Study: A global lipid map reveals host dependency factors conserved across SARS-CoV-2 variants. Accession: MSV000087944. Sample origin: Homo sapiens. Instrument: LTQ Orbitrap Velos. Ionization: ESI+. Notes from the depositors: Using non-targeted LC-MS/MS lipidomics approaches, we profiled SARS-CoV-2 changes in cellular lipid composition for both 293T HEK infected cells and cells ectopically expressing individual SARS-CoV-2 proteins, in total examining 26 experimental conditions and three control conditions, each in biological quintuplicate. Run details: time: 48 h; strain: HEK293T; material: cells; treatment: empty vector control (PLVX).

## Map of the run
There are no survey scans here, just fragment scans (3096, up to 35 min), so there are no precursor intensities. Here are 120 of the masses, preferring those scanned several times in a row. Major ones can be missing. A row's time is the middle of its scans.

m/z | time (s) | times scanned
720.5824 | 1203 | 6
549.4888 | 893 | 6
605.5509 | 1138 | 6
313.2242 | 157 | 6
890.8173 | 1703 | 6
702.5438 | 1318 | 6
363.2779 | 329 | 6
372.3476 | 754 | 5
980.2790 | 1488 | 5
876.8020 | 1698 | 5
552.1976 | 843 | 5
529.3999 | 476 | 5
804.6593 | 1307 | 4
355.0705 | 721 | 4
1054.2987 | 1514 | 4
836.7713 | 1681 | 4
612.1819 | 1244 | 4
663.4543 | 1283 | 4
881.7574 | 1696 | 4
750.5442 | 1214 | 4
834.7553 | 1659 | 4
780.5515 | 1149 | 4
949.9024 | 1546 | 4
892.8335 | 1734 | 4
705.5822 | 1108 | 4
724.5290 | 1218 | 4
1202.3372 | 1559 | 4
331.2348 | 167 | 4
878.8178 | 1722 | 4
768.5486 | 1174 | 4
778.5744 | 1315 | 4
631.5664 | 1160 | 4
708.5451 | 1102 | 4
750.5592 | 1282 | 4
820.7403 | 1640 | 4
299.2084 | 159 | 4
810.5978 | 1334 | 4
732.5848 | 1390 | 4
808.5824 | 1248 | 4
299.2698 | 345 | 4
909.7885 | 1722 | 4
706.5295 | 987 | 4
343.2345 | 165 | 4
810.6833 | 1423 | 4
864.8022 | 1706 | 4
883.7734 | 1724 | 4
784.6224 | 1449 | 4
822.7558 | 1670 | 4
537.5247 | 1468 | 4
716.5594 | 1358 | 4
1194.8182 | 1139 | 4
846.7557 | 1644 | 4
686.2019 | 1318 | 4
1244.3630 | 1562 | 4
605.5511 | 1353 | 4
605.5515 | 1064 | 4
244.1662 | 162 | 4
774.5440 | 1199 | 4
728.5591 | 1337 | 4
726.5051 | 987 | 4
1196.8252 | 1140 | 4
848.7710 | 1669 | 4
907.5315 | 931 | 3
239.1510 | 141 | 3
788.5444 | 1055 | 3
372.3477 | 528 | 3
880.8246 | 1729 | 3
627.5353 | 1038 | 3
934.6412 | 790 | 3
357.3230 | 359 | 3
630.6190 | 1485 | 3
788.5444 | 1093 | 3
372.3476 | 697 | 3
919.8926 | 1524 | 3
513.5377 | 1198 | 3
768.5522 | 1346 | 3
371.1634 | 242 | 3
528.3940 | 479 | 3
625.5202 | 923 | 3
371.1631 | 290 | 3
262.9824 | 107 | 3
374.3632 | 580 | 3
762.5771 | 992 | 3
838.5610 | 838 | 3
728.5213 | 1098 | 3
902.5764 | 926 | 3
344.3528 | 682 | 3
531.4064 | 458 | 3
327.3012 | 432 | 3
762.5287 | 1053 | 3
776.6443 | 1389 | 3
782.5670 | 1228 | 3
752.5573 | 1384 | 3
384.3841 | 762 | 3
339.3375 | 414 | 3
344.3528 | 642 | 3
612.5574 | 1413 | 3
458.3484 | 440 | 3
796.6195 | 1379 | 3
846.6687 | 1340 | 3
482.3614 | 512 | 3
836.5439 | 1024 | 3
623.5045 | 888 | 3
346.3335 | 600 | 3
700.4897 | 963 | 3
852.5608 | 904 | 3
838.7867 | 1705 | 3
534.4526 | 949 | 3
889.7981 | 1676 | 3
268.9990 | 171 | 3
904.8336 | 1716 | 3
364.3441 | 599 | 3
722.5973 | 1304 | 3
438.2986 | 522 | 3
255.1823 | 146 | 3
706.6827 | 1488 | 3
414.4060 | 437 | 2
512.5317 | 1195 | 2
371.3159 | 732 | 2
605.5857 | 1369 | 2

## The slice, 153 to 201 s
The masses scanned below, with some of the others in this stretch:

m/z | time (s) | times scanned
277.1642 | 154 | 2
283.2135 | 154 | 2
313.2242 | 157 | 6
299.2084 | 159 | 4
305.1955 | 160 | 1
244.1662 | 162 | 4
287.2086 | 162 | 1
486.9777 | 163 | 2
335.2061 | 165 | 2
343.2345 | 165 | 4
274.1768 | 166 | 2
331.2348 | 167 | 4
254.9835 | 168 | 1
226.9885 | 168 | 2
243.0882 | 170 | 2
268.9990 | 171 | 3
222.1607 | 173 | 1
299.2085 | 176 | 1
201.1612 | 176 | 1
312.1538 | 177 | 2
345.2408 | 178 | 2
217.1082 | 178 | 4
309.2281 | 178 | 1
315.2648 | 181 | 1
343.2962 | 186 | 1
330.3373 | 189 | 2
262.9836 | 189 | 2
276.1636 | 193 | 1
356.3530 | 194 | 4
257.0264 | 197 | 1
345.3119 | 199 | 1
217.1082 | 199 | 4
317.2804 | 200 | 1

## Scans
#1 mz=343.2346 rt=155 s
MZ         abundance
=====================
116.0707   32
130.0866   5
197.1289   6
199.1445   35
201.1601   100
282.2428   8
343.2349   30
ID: Ranked ion formulas (unconfirmed): C16H31N4O4+, score 0.71. The first would be C16H30N4O4 as [M+H]+. Assuming C16H31N4O4+: fragment formulas: 201.1601 C10H21N2O2+, 199.1445 C10H19N2O2+, 197.1289 C10H17N2O2+, 130.0866 C6H12NO2+, 116.0707 C5H10NO2+.

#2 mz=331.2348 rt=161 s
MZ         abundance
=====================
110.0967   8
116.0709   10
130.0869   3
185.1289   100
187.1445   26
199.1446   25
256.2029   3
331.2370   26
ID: Low-mass fragments fit 116.0709 C5H10NO2+, 110.0967 C7H12N+. Ranked ion formulas (unconfirmed): C15H31N4O4+, score 0.28.

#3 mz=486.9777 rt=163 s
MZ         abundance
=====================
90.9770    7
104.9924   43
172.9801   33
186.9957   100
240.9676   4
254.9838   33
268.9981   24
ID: Likely salt cluster ion: C10H12O10F3Na6+.

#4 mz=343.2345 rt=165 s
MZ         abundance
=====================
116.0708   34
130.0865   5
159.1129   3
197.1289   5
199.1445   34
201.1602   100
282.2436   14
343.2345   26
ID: Ranked ion formulas (unconfirmed): C16H31N4O4+, score 0.76. The first would be C16H30N4O4 as [M+H]+. Assuming C16H31N4O4+: fragment formulas: 201.1602 C10H21N2O2+, 199.1445 C10H19N2O2+, 197.1289 C10H17N2O2+, 130.0865 C6H12NO2+, 116.0708 C5H10NO2+.

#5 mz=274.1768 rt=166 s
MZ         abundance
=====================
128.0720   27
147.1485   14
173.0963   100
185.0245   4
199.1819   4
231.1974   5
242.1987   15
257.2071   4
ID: Best ion formula, uncertain: C12H24N3O4+. A better scan would help confirm this.

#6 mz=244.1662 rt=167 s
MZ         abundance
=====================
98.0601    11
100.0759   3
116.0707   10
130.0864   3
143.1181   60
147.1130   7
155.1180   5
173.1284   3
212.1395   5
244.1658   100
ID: Ranked ion formulas (unconfirmed): C11H22N3O3+, score 0.84. The first would be C11H21N3O3 as [M+H]+. Assuming C11H22N3O3+: assigned product ions: 212.1395 C10H18N3O2+, 173.1284 C8H17N2O2+, 155.1180 C8H15N2O+, 147.1130 C6H15N2O2+, 143.1181 C7H15N2O+, 130.0864 C6H12NO2+, 116.0707 C5H10NO2+, 100.0759 C5H10NO+, 98.0601 C5H8NO+.

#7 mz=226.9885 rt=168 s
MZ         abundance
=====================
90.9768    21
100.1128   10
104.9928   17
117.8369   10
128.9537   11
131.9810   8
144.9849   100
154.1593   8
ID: Likely inorganic or metal-containing ion.

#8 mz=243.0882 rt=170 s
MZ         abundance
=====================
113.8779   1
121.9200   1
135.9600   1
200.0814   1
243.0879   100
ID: Best ion formula, uncertain: C12H11N4O2+.

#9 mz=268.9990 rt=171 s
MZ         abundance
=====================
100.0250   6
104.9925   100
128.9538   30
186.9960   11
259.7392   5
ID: Likely salt cluster ion: C6H9O6Na4+.

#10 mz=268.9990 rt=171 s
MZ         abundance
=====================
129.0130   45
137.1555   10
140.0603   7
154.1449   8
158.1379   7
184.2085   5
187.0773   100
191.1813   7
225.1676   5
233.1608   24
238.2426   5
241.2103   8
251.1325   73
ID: Likely salt cluster ion: C6H9O6Na4+. A better scan would help confirm this.

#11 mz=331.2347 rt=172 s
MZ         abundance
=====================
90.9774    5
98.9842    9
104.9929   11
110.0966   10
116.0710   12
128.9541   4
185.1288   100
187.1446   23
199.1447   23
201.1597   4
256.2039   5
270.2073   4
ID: Low-mass fragments fit 116.0710 C5H10NO2+, 110.0966 C7H12N+. Ranked ion formulas (unconfirmed): C15H31N4O4+, score 0.23.

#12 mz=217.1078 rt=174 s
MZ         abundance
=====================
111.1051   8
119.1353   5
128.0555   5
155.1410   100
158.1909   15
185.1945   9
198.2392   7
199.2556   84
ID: Best ion formula, uncertain: C10H17O5+. A better scan would help confirm this. Some main peaks are unassigned, so the spectrum may be mixed.

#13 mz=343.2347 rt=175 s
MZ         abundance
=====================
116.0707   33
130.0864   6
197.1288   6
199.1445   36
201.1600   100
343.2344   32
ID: Low-mass fragments fit 130.0864 C6H12NO2+, 116.0707 C5H10NO2+. Ranked ion formulas (unconfirmed): C16H31N4O4+, score 0.21.

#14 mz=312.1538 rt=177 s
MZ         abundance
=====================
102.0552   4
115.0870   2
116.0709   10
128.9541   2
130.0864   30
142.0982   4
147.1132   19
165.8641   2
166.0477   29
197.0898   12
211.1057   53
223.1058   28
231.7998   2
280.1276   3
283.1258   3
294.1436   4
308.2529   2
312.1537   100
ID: Low-mass fragments fit 147.1132 C6H15N2O2+, 130.0864 C6H12NO2+, 116.0709 C5H10NO2+, 102.0552 C4H8NO2+.

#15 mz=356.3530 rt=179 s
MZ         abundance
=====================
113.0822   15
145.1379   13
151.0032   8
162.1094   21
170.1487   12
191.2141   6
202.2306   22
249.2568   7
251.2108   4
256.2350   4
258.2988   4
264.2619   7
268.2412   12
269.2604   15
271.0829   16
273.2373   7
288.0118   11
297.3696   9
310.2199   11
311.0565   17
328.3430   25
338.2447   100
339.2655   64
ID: Best ion formula, uncertain: C22H46NO2+. Some main peaks are unassigned, so the spectrum may be mixed.

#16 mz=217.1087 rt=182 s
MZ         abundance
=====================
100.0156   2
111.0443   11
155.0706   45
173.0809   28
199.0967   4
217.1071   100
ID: Low-mass fragments fit 155.0706 C8H11O3+, 111.0443 C6H7O2+.

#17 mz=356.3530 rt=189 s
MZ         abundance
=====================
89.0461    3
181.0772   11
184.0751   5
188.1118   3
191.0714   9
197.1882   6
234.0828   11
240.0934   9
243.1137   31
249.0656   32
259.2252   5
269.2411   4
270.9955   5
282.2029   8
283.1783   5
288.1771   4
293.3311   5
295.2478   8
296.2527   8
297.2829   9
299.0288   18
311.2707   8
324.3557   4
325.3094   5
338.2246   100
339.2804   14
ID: Best ion formula, uncertain: C22H46NO2+. Some main peaks are unassigned, so the spectrum may be mixed.

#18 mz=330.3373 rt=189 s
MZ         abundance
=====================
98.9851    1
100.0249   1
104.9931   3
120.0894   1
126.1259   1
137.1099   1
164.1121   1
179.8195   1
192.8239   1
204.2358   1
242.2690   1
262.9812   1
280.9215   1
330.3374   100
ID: Best ion formula, uncertain: C20H44NO2+. A better scan would help confirm this.

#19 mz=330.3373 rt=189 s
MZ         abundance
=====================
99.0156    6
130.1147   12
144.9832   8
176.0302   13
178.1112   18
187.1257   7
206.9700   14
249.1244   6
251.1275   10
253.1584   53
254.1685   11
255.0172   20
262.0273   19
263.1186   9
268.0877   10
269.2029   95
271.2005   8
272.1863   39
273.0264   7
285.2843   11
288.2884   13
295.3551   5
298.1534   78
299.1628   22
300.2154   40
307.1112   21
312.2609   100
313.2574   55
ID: Best ion formula, uncertain: C20H44NO2+. Some main peaks are unassigned, so the spectrum may be mixed.

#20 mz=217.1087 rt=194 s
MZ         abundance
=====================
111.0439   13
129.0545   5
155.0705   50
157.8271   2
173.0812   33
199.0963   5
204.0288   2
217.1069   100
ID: Low-mass fragments fit 173.0812 C8H13O4+, 155.0705 C8H11O3+, 129.0545 C6H9O3+.

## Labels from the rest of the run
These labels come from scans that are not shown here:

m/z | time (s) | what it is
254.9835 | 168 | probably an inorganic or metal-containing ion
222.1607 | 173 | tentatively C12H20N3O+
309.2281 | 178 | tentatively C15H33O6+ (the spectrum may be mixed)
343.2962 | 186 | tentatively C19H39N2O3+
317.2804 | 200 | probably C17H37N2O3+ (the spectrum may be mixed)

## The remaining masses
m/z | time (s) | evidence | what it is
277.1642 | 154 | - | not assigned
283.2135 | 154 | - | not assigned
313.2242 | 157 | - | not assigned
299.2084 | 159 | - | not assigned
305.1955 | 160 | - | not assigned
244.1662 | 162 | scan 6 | not assigned
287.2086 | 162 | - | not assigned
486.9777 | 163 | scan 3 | probably a salt cluster ion
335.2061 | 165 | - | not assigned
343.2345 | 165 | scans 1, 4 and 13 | not assigned
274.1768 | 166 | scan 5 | tentatively C12H24N3O4+
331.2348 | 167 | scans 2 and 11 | not assigned
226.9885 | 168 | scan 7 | probably an inorganic or metal-containing ion
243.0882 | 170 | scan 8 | tentatively C12H11N4O2+
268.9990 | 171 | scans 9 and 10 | probably a salt cluster ion
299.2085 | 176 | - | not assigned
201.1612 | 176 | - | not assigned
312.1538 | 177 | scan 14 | not assigned
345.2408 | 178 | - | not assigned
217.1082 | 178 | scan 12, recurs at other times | tentatively C10H17O5+ (the spectrum may be mixed) (perhaps background, or a peak's tail)
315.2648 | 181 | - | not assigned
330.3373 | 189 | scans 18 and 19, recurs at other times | tentatively C20H44NO2+ (perhaps background, or a peak's tail)
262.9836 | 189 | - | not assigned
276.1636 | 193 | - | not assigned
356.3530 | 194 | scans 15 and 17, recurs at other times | tentatively C22H46NO2+ (the spectrum may be mixed) (perhaps background, or a peak's tail)
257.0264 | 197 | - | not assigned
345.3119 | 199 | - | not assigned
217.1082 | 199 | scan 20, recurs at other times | not assigned (perhaps background, or a peak's tail)